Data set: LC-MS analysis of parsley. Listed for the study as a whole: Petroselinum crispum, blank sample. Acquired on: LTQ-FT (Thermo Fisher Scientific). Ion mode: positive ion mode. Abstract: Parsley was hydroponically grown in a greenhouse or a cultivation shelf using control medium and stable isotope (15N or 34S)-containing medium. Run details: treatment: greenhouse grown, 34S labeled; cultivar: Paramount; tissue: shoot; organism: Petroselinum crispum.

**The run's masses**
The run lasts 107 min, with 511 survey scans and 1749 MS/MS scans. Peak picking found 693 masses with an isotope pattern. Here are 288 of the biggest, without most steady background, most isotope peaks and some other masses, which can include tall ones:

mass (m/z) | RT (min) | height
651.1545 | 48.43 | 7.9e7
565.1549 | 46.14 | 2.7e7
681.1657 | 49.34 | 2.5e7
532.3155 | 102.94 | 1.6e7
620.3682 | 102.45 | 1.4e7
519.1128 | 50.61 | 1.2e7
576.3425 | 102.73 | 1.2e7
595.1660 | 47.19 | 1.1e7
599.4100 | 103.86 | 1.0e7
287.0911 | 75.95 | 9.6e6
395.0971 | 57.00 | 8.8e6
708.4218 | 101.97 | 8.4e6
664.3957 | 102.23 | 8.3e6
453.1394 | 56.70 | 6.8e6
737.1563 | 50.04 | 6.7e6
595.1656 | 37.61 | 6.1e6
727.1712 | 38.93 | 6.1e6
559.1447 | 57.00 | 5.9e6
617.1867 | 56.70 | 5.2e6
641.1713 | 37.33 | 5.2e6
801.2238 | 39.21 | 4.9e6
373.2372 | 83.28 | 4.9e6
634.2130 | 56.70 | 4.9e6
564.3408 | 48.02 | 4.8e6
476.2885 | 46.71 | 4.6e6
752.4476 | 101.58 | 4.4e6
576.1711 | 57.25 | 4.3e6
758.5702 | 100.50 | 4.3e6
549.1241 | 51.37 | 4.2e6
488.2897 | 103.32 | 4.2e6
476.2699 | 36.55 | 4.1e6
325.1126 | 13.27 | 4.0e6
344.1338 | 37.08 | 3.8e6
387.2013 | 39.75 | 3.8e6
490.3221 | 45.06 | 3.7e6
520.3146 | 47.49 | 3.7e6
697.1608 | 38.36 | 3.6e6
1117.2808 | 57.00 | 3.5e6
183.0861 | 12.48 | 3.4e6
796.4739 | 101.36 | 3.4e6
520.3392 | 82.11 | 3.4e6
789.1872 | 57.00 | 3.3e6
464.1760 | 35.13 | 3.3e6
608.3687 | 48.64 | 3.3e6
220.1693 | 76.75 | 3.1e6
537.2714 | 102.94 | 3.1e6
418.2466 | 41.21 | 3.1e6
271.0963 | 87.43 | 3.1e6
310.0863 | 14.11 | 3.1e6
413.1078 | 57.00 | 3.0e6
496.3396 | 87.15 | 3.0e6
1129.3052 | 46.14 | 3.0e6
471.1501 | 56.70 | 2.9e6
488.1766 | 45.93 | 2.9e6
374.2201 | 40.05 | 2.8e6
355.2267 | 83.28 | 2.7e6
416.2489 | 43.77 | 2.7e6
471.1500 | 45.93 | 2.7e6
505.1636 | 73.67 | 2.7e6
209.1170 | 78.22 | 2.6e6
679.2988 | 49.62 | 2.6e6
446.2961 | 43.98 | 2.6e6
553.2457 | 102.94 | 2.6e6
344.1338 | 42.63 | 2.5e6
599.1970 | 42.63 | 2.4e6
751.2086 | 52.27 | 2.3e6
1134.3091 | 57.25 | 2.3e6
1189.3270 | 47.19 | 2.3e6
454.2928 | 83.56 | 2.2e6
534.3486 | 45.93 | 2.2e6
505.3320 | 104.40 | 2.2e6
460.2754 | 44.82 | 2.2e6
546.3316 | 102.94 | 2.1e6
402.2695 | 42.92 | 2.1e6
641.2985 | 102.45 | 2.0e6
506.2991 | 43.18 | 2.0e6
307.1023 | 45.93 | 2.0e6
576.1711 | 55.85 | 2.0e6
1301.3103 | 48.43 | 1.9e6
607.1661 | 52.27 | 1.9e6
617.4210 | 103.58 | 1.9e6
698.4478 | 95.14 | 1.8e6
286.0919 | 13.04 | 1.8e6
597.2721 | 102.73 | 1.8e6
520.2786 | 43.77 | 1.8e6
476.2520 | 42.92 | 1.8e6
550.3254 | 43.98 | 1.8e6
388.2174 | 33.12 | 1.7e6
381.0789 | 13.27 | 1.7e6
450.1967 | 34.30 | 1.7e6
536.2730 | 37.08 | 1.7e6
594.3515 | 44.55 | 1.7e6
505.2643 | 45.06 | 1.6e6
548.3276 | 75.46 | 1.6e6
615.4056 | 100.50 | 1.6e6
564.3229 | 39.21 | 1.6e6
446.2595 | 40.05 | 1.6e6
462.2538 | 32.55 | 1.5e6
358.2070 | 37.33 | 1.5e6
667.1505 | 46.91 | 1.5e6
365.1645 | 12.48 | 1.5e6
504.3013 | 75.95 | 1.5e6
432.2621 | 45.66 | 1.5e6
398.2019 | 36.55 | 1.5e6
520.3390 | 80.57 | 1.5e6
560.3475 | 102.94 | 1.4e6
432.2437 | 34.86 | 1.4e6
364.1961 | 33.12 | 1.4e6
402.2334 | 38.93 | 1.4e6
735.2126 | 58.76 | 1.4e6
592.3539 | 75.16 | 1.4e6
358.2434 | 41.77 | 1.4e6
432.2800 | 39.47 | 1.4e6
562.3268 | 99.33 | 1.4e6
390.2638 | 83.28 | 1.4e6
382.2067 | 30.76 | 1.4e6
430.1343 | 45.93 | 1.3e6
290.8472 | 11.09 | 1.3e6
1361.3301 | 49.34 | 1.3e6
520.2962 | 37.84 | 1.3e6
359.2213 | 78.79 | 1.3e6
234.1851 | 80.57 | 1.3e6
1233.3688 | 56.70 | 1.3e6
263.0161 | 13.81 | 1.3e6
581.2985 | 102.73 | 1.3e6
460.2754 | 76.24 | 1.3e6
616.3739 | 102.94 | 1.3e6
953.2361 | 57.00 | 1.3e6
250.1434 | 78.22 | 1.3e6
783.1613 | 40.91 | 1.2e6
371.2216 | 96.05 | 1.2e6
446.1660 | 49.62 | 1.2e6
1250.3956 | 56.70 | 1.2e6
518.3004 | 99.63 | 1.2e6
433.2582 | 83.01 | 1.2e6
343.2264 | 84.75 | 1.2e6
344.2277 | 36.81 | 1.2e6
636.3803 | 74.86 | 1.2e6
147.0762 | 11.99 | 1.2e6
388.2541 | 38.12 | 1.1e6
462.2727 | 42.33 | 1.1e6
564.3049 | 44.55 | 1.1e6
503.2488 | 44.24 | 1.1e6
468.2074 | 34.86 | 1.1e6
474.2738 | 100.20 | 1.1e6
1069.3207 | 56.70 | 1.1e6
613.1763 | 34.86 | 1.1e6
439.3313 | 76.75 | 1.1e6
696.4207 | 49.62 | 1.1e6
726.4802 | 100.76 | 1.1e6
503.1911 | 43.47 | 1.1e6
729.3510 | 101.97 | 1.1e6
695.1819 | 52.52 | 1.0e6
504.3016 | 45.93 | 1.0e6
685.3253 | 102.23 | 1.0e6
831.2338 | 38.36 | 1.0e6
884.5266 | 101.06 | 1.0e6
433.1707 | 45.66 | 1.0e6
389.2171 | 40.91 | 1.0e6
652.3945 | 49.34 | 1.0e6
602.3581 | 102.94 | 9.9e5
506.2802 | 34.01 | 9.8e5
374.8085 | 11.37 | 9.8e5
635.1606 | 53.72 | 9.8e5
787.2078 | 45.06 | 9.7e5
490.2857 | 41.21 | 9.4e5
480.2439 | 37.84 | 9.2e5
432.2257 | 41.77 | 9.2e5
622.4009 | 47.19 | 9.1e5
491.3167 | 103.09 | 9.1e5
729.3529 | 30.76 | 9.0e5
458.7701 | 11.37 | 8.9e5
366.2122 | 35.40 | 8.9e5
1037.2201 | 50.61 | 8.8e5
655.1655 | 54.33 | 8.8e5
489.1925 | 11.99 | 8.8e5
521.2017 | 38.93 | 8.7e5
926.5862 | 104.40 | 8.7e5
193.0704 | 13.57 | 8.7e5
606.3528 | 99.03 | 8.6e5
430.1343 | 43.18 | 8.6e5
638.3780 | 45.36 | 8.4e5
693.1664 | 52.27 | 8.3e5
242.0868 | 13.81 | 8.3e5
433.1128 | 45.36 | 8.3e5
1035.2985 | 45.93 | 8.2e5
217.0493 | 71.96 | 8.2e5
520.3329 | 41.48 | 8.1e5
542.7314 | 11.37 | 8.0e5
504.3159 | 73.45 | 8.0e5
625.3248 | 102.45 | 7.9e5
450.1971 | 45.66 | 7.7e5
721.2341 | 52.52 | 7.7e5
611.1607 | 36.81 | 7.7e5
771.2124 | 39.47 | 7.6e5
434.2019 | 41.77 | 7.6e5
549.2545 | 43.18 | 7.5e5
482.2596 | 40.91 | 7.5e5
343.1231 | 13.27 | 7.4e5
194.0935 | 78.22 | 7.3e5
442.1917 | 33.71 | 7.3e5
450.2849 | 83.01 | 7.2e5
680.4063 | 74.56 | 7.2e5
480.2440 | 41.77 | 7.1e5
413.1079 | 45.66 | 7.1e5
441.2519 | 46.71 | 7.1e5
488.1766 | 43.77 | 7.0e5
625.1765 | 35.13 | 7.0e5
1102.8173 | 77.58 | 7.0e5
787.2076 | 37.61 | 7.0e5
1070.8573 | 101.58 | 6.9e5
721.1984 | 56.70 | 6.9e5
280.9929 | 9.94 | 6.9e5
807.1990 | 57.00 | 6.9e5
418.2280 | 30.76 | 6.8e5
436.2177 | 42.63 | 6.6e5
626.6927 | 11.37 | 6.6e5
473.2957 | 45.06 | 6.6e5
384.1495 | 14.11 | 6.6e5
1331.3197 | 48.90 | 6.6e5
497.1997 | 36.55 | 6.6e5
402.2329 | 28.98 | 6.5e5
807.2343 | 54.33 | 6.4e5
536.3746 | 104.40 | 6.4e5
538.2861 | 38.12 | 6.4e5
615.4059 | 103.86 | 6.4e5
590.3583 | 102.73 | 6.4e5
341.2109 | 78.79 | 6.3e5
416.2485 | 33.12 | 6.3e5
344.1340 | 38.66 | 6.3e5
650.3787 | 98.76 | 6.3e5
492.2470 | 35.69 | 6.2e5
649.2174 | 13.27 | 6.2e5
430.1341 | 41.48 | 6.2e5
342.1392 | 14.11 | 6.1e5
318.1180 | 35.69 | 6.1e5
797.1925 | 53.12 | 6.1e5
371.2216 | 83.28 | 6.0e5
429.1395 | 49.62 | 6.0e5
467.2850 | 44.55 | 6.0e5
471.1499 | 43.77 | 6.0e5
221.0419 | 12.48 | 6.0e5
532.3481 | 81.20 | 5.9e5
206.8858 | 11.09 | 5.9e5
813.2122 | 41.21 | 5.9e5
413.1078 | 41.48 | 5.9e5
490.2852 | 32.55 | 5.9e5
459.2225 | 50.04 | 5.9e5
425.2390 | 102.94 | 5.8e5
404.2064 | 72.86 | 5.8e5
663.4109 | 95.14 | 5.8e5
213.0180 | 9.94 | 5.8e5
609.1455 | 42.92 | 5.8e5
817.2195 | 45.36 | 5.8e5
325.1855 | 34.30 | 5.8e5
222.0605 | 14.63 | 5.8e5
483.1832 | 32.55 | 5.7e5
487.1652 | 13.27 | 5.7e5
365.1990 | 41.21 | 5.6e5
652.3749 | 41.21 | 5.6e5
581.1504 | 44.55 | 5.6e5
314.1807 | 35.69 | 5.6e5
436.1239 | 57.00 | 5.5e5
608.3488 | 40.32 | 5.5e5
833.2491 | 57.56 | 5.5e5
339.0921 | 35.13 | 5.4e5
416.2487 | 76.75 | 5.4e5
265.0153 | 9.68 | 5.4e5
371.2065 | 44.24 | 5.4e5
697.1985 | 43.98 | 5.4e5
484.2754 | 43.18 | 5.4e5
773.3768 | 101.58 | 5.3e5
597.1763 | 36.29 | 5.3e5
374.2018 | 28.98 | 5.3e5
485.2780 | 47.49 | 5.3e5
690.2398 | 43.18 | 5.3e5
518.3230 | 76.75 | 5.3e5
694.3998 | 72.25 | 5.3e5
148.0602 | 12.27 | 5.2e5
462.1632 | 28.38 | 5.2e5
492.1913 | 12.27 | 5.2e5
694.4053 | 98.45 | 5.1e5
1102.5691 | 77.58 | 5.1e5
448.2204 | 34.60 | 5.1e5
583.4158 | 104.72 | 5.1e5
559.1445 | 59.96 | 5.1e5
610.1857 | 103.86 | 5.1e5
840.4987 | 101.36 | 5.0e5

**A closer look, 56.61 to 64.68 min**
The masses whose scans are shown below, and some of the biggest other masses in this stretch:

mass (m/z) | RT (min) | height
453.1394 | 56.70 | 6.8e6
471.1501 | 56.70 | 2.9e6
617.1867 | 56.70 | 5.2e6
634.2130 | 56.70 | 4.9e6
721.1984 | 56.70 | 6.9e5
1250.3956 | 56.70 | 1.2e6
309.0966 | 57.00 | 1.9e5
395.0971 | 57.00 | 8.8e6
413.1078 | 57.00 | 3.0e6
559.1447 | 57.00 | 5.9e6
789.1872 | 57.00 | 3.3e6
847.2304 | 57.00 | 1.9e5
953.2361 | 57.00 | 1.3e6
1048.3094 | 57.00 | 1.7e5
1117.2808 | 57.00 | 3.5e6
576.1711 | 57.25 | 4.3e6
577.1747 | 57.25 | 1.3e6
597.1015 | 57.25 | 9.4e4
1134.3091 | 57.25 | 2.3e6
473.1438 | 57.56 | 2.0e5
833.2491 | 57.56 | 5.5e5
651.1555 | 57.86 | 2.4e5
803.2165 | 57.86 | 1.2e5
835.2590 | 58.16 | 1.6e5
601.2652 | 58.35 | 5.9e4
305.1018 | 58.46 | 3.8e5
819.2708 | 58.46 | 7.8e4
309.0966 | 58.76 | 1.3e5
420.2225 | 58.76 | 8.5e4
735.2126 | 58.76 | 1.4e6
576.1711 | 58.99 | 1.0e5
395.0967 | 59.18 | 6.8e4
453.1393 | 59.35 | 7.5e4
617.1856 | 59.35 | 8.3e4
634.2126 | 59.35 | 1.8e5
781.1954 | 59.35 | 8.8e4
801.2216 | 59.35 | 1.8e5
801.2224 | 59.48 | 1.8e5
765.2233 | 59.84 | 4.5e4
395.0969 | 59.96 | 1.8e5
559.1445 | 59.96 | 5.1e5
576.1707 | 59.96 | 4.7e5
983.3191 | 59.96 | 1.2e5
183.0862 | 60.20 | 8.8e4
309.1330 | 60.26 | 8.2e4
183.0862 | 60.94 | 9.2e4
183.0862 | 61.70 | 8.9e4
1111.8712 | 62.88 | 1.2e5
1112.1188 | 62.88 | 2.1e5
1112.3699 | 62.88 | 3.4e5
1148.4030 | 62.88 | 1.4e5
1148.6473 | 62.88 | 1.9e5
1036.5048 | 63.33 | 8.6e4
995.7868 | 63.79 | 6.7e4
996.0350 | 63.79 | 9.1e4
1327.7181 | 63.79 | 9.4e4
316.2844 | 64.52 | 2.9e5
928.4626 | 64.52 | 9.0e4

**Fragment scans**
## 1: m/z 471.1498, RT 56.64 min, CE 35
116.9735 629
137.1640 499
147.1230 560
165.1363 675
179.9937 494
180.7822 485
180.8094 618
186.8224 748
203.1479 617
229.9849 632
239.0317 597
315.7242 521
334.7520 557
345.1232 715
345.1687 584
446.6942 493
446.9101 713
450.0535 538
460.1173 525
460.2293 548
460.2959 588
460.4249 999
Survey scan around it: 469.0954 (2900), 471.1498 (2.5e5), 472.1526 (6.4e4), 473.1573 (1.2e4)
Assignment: Composition C21H27O12+; not identified further. This ion alone may not settle the call. Much of the strong signal is not assigned to this ion.

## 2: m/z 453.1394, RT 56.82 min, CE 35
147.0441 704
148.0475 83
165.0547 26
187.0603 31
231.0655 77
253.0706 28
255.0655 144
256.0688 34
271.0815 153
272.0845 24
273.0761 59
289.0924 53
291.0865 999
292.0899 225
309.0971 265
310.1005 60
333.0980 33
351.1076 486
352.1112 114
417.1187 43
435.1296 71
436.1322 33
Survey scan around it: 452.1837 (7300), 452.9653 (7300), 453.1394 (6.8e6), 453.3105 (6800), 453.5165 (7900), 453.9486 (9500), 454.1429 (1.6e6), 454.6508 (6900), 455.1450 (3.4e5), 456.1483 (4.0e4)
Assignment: Composition C21H25O11+; not identified further.
Peak formulas, by exact mass:
- 147.0441 C9H7O2+
- 231.0655 C13H11O4+
- 255.0655 C15H11O4+
- 271.0815 C12H15O7+
- 273.0761 C15H13O5+
- 289.0924 C12H17O8+
- 291.0865 C15H15O6+
- 309.0971 C15H17O7+
- 351.1076 C17H19O8+
- 417.1187 C21H21O9+
- 435.1296 C21H23O10+

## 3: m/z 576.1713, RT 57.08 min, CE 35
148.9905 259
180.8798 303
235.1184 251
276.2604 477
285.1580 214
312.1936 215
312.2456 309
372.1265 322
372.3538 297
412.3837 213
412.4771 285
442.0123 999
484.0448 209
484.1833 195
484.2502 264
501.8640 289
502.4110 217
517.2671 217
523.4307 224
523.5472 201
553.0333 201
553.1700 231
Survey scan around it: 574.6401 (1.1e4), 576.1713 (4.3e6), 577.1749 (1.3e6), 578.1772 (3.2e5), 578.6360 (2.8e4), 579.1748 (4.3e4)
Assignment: Best ion formula, uncertain: C27H30NO13+. This ion alone may not settle the call. Much of the strong signal is not assigned to this ion.

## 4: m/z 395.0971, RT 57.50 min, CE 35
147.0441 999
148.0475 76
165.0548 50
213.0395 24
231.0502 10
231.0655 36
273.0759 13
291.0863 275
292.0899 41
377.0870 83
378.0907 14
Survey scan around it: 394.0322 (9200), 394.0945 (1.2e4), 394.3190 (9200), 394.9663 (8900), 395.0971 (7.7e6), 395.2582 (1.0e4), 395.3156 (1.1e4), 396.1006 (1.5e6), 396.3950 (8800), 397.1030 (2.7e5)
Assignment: Composition C18H19O10+; not identified further.
Peak formulas, by exact mass:
- 147.0441 C9H7O2+
- 165.0548 C9H9O3+
- 291.0863 C15H15O6+
- 377.0870 C18H17O9+

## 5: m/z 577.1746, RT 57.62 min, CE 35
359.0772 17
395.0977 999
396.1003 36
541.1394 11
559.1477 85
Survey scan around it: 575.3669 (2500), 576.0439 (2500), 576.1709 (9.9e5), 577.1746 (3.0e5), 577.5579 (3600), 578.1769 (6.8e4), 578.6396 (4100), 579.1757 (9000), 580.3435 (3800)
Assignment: Ranked ion formulas (unconfirmed): C28H33O11S+ 0.12.

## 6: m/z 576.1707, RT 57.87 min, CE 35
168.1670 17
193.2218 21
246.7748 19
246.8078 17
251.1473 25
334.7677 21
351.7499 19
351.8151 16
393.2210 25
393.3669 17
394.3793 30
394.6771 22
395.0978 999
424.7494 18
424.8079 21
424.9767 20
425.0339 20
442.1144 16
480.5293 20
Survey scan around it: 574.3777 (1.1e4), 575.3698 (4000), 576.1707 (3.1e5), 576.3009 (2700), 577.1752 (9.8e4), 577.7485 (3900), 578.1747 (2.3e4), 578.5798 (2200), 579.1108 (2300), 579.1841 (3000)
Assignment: Ranked ion formulas (unconfirmed): C27H30NO13+ 0.35.

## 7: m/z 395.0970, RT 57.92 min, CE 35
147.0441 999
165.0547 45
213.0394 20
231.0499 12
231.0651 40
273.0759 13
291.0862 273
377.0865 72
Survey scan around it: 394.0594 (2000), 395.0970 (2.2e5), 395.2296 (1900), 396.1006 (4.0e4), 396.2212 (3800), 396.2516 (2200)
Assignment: Composition C18H19O10+; not identified further.
Peak formulas, by exact mass:
- 147.0441 C9H7O2+
- 165.0547 C9H9O3+
- 231.0651 C13H11O4+
- 291.0862 C15H15O6+
- 377.0865 C18H17O9+

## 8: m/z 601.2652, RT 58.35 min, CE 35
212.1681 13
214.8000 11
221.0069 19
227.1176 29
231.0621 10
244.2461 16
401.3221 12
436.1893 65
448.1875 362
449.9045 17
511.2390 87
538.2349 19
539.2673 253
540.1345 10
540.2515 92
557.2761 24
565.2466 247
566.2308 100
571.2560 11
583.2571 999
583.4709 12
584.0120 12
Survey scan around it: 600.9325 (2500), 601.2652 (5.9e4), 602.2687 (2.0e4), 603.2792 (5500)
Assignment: Likely formula C33H36N4O7 ([M+H]+, ion C33H37N4O7+). Class: Tetrapyrroles and derivatives.
Peak formulas, by exact mass:
- 448.1875 C25H26N3O5+
- 539.2673 C32H35N4O4+
- 540.2515 C32H34N3O5+
- 565.2466 C33H33N4O5+
- 566.2308 C33H32N3O6+
- 583.2571 C33H35N4O6+

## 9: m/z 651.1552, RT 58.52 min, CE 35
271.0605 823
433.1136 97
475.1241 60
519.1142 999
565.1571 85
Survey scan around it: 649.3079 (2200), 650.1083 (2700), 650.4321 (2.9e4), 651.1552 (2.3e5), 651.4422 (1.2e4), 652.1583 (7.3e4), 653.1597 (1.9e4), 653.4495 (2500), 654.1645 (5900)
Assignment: Likely formula C29H30O17 ([M+H]+, ion C29H31O17+).
Peak formulas, by exact mass:
- 271.0605 C15H11O5+
- 433.1136 C21H21O10+
- 475.1241 C23H23O11+
- 519.1142 C24H23O13+
- 565.1571 C26H29O14+

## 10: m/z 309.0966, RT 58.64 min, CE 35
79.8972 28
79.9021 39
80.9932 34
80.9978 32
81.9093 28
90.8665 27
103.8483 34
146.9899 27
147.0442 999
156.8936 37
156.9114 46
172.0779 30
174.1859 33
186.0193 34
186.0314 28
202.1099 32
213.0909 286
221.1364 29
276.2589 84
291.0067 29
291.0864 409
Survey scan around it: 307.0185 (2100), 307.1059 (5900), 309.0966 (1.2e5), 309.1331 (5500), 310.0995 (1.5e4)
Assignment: Best ion formula, uncertain: C15H17O7+.
Peak formulas, by exact mass:
- 147.0442 C9H7O2+
- 213.0909 C14H13O2+
- 291.0864 C15H15O6+

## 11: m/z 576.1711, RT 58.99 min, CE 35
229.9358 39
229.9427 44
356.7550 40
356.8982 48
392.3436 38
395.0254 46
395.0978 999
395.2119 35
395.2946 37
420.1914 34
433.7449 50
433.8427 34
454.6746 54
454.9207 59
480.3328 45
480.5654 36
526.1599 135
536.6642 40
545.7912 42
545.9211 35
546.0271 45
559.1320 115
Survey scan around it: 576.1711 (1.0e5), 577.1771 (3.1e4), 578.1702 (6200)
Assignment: Best ion formula, uncertain: C27H30NO13+.
Peak formulas, by exact mass:
- 395.0254 C16H11O12+
- 395.0978 C18H19O10+

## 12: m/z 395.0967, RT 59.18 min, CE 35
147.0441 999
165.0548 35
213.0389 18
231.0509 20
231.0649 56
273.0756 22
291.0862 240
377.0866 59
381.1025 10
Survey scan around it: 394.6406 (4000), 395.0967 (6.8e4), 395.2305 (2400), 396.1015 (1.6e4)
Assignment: Composition C18H19O10+; not identified further. Class: Cinnamic acids and derivatives.
Peak formulas, by exact mass:
- 147.0441 C9H7O2+
- 231.0649 C13H11O4+
- 291.0862 C15H15O6+
- 377.0866 C18H17O9+

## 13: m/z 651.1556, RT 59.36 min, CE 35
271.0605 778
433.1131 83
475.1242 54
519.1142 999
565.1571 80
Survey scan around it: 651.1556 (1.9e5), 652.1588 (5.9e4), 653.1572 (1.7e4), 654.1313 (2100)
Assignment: Likely formula C29H30O17 ([M+H]+, ion C29H31O17+).
Peak formulas, by exact mass:
- 271.0605 C15H11O5+
- 433.1131 C21H21O10+
- 475.1242 C23H23O11+
- 519.1142 C24H23O13+
- 565.1571 C26H29O14+

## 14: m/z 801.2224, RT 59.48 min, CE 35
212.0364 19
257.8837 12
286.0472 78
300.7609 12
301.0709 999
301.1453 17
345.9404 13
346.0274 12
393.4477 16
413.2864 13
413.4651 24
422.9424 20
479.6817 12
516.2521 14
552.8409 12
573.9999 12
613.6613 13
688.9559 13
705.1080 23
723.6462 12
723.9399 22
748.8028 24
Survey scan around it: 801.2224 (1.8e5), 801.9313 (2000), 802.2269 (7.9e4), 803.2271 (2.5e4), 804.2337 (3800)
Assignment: Best ion formula, uncertain: C38H41O19+.
Peak formulas, by exact mass:
- 301.0709 C16H13O6+

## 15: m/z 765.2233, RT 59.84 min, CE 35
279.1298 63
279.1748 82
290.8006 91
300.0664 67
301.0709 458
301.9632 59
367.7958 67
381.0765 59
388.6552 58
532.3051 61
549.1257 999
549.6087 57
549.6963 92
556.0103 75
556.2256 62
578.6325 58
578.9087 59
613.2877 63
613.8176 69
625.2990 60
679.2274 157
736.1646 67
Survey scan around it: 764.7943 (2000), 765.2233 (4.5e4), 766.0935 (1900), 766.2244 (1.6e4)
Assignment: Best ion formula, uncertain: C35H41O19+.
Peak formulas, by exact mass:
- 279.1748 C20H23O+
- 301.0709 C16H13O6+
- 381.0765 C24H13O5+
- 549.1257 C25H25O14+

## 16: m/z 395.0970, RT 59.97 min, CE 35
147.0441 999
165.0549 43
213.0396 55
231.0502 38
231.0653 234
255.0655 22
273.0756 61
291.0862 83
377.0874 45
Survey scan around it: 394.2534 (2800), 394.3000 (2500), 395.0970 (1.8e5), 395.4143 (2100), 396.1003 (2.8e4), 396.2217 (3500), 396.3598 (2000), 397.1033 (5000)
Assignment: Composition C18H19O10+; not identified further.
Peak formulas, by exact mass:
- 147.0441 C9H7O2+
- 165.0549 C9H9O3+
- 213.0396 C9H9O6+
- 231.0653 C13H11O4+
- 273.0756 C15H13O5+
- 291.0862 C15H15O6+
- 377.0874 C18H17O9+

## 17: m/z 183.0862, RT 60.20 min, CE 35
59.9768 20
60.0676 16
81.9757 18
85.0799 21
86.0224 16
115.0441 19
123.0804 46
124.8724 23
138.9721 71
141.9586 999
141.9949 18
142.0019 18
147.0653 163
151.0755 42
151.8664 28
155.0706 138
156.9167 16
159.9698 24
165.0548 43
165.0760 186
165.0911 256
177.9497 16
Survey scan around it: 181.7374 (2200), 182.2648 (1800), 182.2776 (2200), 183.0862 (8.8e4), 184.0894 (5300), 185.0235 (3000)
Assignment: Composition C6H15O6+; not identified further. Much of the strong signal is not assigned to this ion.

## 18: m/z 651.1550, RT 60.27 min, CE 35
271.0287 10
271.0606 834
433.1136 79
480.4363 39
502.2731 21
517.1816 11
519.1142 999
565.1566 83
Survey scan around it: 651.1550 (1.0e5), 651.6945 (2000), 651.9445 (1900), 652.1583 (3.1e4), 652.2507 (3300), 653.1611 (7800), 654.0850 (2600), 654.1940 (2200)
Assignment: Likely formula C29H30O17 ([M+H]+, ion C29H31O17+).
Peak formulas, by exact mass:
- 271.0606 C15H11O5+
- 433.1136 C21H21O10+
- 519.1142 C24H23O13+
- 565.1566 C26H29O14+

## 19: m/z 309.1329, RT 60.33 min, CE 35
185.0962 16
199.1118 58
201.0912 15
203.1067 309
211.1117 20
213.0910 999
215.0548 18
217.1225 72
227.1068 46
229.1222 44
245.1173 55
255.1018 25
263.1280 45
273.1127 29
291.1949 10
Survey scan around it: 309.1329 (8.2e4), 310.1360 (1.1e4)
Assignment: Likely formula C16H20O6 ([M+H]+, ion C16H21O6+).
Peak formulas, by exact mass:
- 199.1118 C14H15O+
- 203.1067 C13H15O2+
- 213.0910 C14H13O2+
- 217.1225 C14H17O2+
- 227.1068 C15H15O2+
- 229.1222 C15H17O2+
- 245.1173 C15H17O3+
- 263.1280 C15H19O4+

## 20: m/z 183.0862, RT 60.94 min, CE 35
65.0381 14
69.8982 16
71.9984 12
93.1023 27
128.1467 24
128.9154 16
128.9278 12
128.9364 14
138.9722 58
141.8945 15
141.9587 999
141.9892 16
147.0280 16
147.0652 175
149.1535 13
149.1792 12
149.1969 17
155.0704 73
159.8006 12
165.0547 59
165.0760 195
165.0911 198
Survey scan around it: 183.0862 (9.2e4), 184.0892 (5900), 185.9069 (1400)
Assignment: Composition C6H15O6+; not identified further. Much of the strong signal is not assigned to this ion.

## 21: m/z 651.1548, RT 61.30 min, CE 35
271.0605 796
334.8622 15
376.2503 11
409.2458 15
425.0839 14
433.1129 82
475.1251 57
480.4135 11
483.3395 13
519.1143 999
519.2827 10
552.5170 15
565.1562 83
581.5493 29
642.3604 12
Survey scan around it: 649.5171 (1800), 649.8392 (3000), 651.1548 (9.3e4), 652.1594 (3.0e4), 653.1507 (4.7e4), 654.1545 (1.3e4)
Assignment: Likely formula C29H30O17 ([M+H]+, ion C29H31O17+).
Peak formulas, by exact mass:
- 271.0605 C15H11O5+
- 433.1129 C21H21O10+
- 475.1251 C23H23O11+
- 519.1143 C24H23O13+
- 565.1562 C26H29O14+

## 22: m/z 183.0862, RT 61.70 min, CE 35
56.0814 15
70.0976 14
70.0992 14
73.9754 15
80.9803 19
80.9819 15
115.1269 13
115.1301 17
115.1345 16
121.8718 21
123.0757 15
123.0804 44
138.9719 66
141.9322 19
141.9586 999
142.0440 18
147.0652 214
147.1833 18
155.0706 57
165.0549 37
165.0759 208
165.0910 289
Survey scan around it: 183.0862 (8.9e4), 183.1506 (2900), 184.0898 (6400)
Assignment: Composition C6H15O6+; not identified further. Much of the strong signal is not assigned to this ion.

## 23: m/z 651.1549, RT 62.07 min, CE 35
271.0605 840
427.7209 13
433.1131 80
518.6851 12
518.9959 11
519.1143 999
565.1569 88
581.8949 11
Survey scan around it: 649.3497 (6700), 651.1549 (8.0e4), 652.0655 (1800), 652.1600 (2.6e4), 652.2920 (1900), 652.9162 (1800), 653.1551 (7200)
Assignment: Likely formula C29H30O17 ([M+H]+, ion C29H31O17+).
Peak formulas, by exact mass:
- 271.0605 C15H11O5+
- 433.1131 C21H21O10+
- 519.1143 C24H23O13+
- 565.1569 C26H29O14+

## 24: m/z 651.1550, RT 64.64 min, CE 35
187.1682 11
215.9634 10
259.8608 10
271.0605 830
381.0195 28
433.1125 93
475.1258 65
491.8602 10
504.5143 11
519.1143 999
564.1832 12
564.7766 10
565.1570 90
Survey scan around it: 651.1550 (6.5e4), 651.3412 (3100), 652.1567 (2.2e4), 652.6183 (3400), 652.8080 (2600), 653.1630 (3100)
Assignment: Likely formula C29H30O17 ([M+H]+, ion C29H31O17+).
Peak formulas, by exact mass:
- 271.0605 C15H11O5+
- 433.1125 C21H21O10+
- 475.1258 C23H23O11+
- 519.1143 C24H23O13+
- 565.1570 C26H29O14+

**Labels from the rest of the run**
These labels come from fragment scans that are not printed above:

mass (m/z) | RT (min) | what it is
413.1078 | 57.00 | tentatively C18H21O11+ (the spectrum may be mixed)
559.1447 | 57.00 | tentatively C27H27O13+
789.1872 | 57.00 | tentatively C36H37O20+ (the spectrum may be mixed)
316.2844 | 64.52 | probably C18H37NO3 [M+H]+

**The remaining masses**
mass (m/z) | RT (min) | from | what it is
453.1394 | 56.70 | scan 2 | C21H25O11+
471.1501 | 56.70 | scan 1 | probably C21H27O12+ (the spectrum may be mixed)
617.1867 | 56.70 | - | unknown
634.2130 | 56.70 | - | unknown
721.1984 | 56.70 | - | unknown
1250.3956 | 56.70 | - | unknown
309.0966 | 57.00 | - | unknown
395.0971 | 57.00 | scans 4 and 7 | C18H19O10+
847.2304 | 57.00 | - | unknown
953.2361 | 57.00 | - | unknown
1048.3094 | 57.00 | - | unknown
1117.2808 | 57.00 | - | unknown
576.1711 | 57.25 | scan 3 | tentatively C27H30NO13+ (the spectrum may be mixed), which with 597.1015 and 1134.3091 fits [M+NH4]+ of C27H26O13
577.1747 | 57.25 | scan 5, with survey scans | probably an isotope peak of 576.1711
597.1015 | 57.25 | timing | probably [M+K]+ of the molecule that gives 576.1711 (tentatively C27H26O13)
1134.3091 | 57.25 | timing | probably [2M+NH4]+ of the molecule that gives 576.1711 (tentatively C27H26O13)
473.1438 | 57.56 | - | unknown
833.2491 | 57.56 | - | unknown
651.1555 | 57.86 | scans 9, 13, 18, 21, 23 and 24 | probably C29H30O17 [M+H]+
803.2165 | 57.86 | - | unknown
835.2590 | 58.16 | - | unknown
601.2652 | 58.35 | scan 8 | probably C33H36N4O7 [M+H]+
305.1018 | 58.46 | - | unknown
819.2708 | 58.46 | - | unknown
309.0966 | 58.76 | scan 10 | tentatively C15H17O7+
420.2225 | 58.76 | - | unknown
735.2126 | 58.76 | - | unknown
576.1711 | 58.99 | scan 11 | tentatively C27H30NO13+
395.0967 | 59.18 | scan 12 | C18H19O10+
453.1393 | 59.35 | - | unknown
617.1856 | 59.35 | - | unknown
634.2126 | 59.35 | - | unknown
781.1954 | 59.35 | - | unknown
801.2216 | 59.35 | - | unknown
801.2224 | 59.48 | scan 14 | tentatively C38H41O19+
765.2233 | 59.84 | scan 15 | tentatively C35H41O19+
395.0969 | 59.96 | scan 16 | C18H19O10+
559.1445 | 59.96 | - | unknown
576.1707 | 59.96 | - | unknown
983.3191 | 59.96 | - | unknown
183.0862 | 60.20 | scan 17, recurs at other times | probably C6H15O6+ (the spectrum may be mixed) (perhaps background, or a peak's tail)
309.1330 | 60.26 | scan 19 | probably C16H20O6 [M+H]+
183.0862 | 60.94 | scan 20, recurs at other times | probably C6H15O6+ (the spectrum may be mixed) (perhaps background, or a peak's tail)
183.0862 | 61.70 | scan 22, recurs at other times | probably C6H15O6+ (the spectrum may be mixed) (perhaps background, or a peak's tail)
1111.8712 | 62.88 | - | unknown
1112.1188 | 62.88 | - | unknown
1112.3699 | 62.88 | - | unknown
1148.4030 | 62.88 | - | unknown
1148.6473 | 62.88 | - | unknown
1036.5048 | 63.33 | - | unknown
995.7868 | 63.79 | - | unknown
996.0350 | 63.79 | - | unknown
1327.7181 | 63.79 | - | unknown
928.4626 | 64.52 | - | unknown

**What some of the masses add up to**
- At 57.25 min, 3 masses probably come from one molecule, C27H26O13: 576.1711 [M+NH4]+, 597.1015 [M+K]+ and 1134.3091 [2M+NH4]+.